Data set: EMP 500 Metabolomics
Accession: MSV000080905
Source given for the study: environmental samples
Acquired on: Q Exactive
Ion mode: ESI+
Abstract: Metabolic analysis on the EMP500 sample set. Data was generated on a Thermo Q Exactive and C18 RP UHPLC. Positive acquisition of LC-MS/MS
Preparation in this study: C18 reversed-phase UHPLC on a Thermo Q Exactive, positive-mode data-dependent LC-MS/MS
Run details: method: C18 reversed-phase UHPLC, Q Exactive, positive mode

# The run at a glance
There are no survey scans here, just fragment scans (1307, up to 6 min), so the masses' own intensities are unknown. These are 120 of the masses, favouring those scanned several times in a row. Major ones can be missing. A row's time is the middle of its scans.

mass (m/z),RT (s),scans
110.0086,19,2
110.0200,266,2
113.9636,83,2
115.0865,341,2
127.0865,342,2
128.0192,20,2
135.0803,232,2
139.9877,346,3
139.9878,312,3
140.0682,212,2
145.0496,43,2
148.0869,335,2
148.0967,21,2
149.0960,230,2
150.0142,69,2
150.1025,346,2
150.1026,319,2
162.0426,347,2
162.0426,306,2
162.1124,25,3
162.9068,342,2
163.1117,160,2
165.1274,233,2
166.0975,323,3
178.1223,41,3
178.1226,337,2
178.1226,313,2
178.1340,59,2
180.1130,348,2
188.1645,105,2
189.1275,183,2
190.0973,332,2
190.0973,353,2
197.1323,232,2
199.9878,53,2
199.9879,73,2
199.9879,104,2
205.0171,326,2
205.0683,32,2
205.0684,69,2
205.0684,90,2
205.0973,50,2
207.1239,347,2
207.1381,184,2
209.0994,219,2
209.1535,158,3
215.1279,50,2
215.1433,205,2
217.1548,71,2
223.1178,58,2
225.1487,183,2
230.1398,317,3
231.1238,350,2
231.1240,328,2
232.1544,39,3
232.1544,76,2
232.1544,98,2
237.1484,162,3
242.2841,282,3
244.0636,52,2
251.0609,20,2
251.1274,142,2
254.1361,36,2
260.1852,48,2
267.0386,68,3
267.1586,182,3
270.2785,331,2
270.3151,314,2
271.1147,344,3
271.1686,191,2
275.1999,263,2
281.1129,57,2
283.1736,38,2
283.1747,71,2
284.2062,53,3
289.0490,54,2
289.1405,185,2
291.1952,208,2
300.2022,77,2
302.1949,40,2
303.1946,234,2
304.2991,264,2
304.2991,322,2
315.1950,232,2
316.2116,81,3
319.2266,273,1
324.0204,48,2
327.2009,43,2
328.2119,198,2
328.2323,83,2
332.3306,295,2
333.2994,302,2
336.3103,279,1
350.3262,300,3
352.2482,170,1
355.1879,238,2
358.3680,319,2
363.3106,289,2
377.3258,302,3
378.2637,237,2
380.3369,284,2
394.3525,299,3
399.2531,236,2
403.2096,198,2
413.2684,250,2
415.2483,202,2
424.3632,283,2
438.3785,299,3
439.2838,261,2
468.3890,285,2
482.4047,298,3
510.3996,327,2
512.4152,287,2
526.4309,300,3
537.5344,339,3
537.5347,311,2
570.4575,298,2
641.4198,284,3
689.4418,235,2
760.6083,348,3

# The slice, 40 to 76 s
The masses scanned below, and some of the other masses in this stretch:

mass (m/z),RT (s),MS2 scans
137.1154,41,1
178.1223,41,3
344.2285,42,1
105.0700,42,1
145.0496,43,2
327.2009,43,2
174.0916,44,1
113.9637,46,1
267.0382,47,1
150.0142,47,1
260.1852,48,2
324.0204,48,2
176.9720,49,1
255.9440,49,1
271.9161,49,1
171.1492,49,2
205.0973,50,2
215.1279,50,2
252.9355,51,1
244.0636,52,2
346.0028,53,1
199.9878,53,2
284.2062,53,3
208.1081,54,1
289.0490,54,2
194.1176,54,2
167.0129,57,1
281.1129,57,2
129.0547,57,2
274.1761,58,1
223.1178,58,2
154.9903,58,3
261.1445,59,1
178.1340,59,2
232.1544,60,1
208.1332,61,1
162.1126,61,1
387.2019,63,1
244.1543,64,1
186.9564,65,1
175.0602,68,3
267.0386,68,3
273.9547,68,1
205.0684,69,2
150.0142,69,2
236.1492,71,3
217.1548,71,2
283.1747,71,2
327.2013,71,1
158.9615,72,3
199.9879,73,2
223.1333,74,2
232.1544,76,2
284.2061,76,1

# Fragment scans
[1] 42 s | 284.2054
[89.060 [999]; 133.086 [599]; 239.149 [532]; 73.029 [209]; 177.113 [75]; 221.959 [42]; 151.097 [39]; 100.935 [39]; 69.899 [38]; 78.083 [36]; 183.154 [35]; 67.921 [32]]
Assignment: [M+NH4]+ of C12H26O6; best candidate, uncertain: 3,6,9,12,15-Pentaoxaheptadecan-1-ol, CCOCCOCCOCCOCCOCCO. (p = 0.54).
Candidates for C12H26O6 [M+NH4]+, with the chance of each:
3,6,9,12,15-Pentaoxaheptadecan-1-ol, CCOCCOCCOCCOCCOCCO 54%
none of these 46%
Annotated peaks:
m/z 73.029 C3H5O2+
m/z 89.060 C4H9O2+
m/z 133.086 C6H13O3+
m/z 239.149 C10H23O6+ loss of C2H7N

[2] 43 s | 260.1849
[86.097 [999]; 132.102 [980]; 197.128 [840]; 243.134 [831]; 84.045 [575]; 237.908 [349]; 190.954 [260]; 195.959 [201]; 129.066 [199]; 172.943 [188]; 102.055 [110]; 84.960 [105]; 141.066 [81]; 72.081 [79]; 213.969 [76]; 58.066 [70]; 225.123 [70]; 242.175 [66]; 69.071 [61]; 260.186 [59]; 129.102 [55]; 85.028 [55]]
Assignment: Best ion formula, uncertain: C13H26NO4+. Much of the strong signal is not assigned to this ion.

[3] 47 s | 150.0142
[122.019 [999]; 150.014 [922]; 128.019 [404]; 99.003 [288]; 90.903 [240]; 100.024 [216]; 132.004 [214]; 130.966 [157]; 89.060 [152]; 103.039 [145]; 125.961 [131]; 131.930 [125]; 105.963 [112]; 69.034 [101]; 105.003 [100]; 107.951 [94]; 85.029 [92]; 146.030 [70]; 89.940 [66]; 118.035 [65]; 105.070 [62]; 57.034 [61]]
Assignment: Precursor loses H2O to 132.004, CO to 122.019.

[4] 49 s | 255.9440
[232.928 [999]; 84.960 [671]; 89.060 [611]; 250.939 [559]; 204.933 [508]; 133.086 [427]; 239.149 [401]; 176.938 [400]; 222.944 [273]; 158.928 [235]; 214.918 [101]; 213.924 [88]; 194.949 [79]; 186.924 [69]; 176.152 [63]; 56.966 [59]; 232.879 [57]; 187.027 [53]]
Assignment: Reads as inorganic or metal-containing ion. (p = 0.80)

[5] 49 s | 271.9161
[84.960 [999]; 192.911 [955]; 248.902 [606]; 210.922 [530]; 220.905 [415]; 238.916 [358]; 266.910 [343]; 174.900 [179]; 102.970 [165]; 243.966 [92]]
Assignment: Reads as inorganic or metal-containing ion. (p = 0.80)

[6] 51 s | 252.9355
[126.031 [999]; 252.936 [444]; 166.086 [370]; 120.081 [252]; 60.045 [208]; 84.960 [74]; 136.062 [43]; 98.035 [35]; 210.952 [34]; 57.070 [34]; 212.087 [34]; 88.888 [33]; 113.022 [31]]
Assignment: No confident match or formula.

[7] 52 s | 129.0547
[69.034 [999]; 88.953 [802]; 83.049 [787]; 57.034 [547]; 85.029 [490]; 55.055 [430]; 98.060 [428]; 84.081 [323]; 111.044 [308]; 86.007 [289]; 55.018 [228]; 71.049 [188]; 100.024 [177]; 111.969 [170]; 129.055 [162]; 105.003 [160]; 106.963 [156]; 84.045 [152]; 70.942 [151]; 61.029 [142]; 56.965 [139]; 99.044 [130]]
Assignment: Precursor loses H2O to 111.044, CH2O2 to 83.049, C2H4O2 to 69.034, C2H2O3 to 55.055. Small ions: 111.044 C6H7O2+, 99.044 C5H7O2+, 85.029 C4H5O2+, 84.045 C4H6NO+, 83.049 C5H7O+, 71.049 C4H7O+, 69.034 C4H5O+, 61.029 C2H5O2+, 57.034 C3H5O+, 55.055 C4H7+, 55.018 C3H3O+. Commonly read as 84.045 (glutamate or glutamine fragment), though other structures fit.

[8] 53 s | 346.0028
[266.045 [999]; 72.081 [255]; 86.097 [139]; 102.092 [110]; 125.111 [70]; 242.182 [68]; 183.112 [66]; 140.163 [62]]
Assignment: Likely formula C10H13NO7S2 ([M+Na]+, ion C10H13NNaO7S2+). This ion alone may not settle the call. (p = 0.93).
Annotated peaks:
m/z 72.081 C4H10N+
m/z 266.045 C10H13NNaO4S+ loss of SO3

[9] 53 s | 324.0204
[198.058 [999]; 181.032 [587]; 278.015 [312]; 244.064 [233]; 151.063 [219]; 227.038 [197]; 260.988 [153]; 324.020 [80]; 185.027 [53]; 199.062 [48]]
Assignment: Comes out with scan 8, and the two masses fit one molecule, C10H13NO7S2, as [M+Na]+ there and [M+H]+ here. That would make the ion C10H14NO7S2+.
Annotated peaks:
m/z 151.063 C8H9NO2+•
m/z 181.032 C9H9O2S+
m/z 185.027 C8H9O3S+
m/z 198.058 C9H12NO2S+
m/z 227.038 C10H11O4S+ loss of H3NO3S
m/z 244.064 C10H14NO4S+ loss of SO3
m/z 260.988 C9H9O5S2+ loss of CH5NO2
m/z 278.015 C9H12NO5S2+ loss of CH2O2
m/z 324.020 C10H14NO7S2+ precursor

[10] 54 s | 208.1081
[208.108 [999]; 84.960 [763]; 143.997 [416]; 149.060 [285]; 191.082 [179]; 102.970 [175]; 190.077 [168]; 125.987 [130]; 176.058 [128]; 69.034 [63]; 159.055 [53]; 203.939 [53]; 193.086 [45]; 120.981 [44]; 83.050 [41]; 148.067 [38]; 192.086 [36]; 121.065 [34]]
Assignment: Precursor loses NH3 to 191.082. Small ions: 83.050 C5H7O+, 69.034 C4H5O+.

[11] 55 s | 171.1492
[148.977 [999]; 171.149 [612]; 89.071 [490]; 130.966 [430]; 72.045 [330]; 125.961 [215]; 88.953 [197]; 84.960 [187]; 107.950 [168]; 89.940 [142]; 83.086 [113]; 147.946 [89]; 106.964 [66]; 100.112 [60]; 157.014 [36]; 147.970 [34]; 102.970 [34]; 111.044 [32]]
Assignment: Best ion formula, uncertain: C9H19N2O+. Much of the strong signal is not assigned to this ion.

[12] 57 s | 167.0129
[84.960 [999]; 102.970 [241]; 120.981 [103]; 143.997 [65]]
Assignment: Reads as inorganic or metal-containing ion. (p = 0.80)

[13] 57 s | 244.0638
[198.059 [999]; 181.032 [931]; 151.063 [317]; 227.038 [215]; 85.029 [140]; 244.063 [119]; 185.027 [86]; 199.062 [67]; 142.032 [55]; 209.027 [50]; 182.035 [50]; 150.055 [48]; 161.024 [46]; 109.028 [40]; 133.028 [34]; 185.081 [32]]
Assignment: Ion formula C10H14NO4S+; adduct and structure open. (p = 1.00). Likely class: Carboxylic acids and derivatives.
Annotated peaks:
m/z 85.029 C4H5O2+
m/z 142.032 C6H8NOS+
m/z 150.055 C8H8NO2+ loss of C2H6O2S
m/z 151.063 C8H9NO2+•
m/z 161.024 C9H5O3+
m/z 181.032 C9H9O2S+ loss of CH5NO2
m/z 185.027 C8H9O3S+ loss of C2H5NO
m/z 198.059 C9H12NO2S+ loss of CH2O2
m/z 209.027 C10H9O3S+ loss of H2O + NH3
m/z 227.038 C10H11O4S+ loss of NH3
m/z 244.063 C10H14NO4S+ precursor

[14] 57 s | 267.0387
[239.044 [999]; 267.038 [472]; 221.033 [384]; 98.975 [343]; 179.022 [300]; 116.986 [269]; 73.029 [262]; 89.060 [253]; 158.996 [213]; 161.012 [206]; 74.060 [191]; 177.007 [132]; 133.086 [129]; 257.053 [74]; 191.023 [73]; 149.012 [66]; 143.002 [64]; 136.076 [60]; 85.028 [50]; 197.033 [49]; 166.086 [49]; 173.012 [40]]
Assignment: Reads as metal adduct ion. (p = 0.75)

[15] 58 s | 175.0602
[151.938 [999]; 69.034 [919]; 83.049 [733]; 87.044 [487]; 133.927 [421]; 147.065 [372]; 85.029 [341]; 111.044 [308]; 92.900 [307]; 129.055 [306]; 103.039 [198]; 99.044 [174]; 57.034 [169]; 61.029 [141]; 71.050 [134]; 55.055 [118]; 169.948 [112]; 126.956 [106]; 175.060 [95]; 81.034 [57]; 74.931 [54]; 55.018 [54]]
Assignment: Likely formula C7H10O5 ([M+H]+, ion C7H11O5+). (p = 0.72).
Candidates, with the chance of each:
O=COC1COC2C(O)COC12 as [M+H]+ 41%
[2-(3,4-dihydroxyoxolan-2-yl)-2-hydroxyethyl] formate, O=COCC(O)C1OCC(O)C1O as [M+H-H2O]+ 6%
3,5,10,11-tetraoxatricyclo[6.2.1.02,6]undecan-7-ol, OC1C2COC(O2)C2OCOC12 as [M+H]+ 6%
none of these 47%
Annotated peaks:
m/z 55.018 C3H3O+
m/z 55.055 C4H7+
m/z 57.034 C3H5O+
m/z 61.029 C2H5O2+
m/z 69.034 C4H5O+
m/z 71.050 C4H7O+
m/z 81.034 C5H5O+ loss of C2H6O4
m/z 83.049 C5H7O+ loss of C2H4O4
m/z 85.029 C4H5O2+ loss of C3H6O3
m/z 87.044 C4H7O2+ loss of C3H4O3
m/z 99.044 C5H7O2+ loss of C2H4O3
m/z 103.039 C4H7O3+ loss of C3H4O2
m/z 111.044 C6H7O2+ loss of CH2O2 + H2O
m/z 129.055 C6H9O3+ loss of CH2O2
m/z 147.065 C6H11O4+ loss of CO
m/z 175.060 C7H11O5+ precursor

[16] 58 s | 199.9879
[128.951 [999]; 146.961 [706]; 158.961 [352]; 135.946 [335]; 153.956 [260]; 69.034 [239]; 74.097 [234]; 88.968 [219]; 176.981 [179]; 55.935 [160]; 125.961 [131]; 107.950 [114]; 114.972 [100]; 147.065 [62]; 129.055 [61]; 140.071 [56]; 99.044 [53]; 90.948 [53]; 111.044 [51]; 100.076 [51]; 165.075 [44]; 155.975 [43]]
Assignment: Reads as inorganic or metal-containing ion. (p = 0.80)

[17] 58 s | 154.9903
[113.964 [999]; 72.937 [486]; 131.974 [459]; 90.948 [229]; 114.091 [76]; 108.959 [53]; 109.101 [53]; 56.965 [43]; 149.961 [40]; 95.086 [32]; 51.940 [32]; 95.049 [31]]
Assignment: Reads as inorganic or metal-containing ion. (p = 0.80)

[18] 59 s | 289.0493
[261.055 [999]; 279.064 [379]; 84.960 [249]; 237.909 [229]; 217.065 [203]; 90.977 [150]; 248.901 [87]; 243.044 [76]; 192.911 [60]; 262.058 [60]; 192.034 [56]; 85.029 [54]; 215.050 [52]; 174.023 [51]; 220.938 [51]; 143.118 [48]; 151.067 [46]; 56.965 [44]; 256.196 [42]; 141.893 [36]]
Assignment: Precursor loses CO to 261.055. Small ions: 85.029 C4H5O2+.

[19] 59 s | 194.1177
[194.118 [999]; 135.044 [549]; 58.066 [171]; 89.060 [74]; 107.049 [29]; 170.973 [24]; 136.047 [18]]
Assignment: [M]+ of C11H16NO2; best candidate, uncertain: (4-carboxyphenyl)methyl-trimethylazanium, C[N+](C)(C)Cc1ccc(C(=O)O)cc1. (p = 0.57).
Candidates for C11H16NO2 [M]+, with the chance of each:
(4-carboxyphenyl)methyl-trimethylazanium, C[N+](C)(C)Cc1ccc(C(=O)O)cc1 57%
(3-carboxyphenyl)methyl-trimethylazanium, C[N+](C)(C)Cc1cccc(C(=O)O)c1 6%
none of these 37%
Annotated peaks:
m/z 58.066 C3H8N+
m/z 107.049 C7H7O+ loss of C4H9NO
m/z 135.044 C8H7O2+ loss of C3H9N
m/z 194.118 C11H16NO2+ precursor

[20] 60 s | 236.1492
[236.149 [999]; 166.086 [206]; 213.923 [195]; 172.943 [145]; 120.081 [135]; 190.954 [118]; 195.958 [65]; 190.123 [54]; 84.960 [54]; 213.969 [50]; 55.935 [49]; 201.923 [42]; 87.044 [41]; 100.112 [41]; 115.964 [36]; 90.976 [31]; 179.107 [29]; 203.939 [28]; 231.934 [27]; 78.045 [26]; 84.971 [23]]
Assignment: Reads as inorganic or metal-containing ion. A better scan would help confirm this. (p = 0.78)

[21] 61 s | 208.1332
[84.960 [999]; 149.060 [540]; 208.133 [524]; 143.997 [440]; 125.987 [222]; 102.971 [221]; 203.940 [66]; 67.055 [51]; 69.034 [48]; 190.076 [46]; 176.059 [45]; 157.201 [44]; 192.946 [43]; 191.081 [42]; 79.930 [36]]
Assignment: Best ion formula, uncertain: C12H18NO2+.

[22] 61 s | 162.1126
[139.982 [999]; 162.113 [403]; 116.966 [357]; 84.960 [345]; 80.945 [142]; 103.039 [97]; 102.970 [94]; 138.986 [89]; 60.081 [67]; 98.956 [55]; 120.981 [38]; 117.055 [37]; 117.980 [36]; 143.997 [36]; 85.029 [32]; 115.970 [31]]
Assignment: Ion formula C7H16NO3+; adduct and structure open. Much of the strong signal is not assigned to this ion.

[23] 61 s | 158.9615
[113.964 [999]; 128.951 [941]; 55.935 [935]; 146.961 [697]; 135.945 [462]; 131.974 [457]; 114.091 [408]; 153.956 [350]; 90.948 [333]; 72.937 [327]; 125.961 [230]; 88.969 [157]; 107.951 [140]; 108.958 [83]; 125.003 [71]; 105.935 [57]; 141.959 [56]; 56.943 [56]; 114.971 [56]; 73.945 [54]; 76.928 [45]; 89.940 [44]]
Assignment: Reads as salt cluster ion. (p = 0.80)

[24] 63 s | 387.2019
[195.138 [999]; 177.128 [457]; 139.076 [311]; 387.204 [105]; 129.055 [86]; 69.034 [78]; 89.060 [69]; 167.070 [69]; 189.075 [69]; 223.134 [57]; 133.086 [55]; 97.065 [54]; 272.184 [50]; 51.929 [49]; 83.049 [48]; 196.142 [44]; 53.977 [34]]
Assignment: Tentative formulas, best first: C19H31O8+, score 0.64; C20H27N4O4+, score 0.36. If C19H31O8+: fragments: 223.134 C13H19O3+, 195.138 C12H19O2+, 189.075 C8H13O5+, 177.128 C12H17O+, 167.070 C9H11O3+, 139.076 C8H11O2+, 133.086 C6H13O3+, 129.055 C6H9O3+, 97.065 C6H9O+, 89.060 C4H9O2+, 83.049 C5H7O+, 69.034 C4H5O+.

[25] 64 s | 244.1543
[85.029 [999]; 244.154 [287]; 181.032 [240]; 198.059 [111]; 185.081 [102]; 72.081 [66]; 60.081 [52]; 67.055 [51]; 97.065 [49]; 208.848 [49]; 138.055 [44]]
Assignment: [M+H]+ of CAR 5:1, C12H21NO4 (rule-based lipid annotation).
Annotated peaks:
m/z 60.081 C3H10N+
m/z 67.055 C5H7+
m/z 72.081 C4H10N+
m/z 85.029 C4H5O2+
m/z 97.065 C6H9O+
m/z 185.081 C9H13O4+ loss of C3H9N
m/z 244.154 C12H22NO4+ precursor

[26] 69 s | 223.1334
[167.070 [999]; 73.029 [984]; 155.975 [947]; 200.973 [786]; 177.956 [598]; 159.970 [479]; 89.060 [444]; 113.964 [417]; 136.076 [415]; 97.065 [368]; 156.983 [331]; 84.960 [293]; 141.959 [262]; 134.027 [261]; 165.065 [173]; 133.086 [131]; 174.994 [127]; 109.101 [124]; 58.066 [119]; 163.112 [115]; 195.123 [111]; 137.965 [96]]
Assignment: Best ion formula, uncertain: C13H19O3+. Much of the strong signal is not assigned to this ion.

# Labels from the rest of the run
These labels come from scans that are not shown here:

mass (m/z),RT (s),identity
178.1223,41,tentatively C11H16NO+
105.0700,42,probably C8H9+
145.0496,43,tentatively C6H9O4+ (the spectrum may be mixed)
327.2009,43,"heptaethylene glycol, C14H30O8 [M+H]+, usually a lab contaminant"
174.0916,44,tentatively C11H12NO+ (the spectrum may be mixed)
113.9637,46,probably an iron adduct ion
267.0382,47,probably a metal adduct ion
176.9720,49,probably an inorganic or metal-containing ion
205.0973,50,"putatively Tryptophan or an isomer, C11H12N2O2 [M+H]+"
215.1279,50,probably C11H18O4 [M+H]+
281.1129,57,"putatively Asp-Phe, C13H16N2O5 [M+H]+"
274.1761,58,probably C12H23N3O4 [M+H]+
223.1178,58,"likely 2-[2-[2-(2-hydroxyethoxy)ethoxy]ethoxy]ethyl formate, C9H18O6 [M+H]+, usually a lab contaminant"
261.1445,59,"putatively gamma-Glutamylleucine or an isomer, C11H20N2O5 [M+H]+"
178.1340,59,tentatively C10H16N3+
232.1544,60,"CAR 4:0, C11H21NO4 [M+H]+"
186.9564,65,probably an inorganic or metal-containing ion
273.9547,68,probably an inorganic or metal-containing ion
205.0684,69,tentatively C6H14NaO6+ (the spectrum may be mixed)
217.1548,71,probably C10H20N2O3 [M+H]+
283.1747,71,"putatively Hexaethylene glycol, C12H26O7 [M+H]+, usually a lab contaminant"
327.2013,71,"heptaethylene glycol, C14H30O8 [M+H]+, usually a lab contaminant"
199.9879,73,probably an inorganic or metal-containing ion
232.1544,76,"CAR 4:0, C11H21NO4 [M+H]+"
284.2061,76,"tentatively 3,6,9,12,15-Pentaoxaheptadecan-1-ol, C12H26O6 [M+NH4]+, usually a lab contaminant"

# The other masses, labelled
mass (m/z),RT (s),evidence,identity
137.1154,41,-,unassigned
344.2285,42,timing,"probably [M+NH4]+ of the molecule that gives 327.2009 (heptaethylene glycol), usually a lab contaminant"
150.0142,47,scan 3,unassigned
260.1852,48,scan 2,tentatively C13H26NO4+ (the spectrum may be mixed)
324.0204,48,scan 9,probably C10H13NO7S2 [M+H]+
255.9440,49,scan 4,probably an inorganic or metal-containing ion
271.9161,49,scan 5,probably an inorganic or metal-containing ion
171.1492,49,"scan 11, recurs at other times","tentatively C9H19N2O+ (the spectrum may be mixed) (perhaps background, or a peak's tail)"
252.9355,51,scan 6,unassigned
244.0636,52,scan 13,C10H14NO4S+
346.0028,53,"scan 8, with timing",probably [M+Na]+ of the molecule that gives 324.0204 (C10H13NO7S2)
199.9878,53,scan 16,probably an inorganic or metal-containing ion
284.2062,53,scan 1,"tentatively 3,6,9,12,15-Pentaoxaheptadecan-1-ol, C12H26O6 [M+NH4]+, usually a lab contaminant"
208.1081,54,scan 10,unassigned
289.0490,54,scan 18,unassigned
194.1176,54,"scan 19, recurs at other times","tentatively (4-carboxyphenyl)methyl-trimethylazanium, C11H16NO2 [M]+, usually a lab contaminant (perhaps background, or a peak's tail)"
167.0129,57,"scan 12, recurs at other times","probably an inorganic or metal-containing ion (perhaps background, or a peak's tail)"
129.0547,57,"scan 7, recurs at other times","unassigned (perhaps background, or a peak's tail)"
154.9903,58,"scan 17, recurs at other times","probably an inorganic or metal-containing ion (perhaps background, or a peak's tail)"
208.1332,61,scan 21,tentatively C12H18NO2+
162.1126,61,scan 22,probably C7H16NO3+ (the spectrum may be mixed)
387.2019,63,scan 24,unassigned
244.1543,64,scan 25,"CAR 5:1, C12H21NO4 [M+H]+"
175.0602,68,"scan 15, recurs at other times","probably C7H10O5 [M+H]+ (perhaps background, or a peak's tail)"
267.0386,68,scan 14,probably a metal adduct ion
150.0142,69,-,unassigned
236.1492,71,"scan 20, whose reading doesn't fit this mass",unassigned
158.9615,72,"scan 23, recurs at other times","probably a salt cluster ion (perhaps background, or a peak's tail)"
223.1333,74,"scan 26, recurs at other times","tentatively C13H19O3+ (the spectrum may be mixed) (perhaps background, or a peak's tail)"

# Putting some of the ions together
- At 43 s, 2 masses probably come from one molecule, heptaethylene glycol (C14H30O8), usually a lab contaminant: 327.2009 [M+H]+ and 344.2285 [M+NH4]+.
- At 48 s, 2 masses probably come from one molecule, C10H13NO7S2: 324.0204 [M+H]+ and 346.0028 [M+Na]+.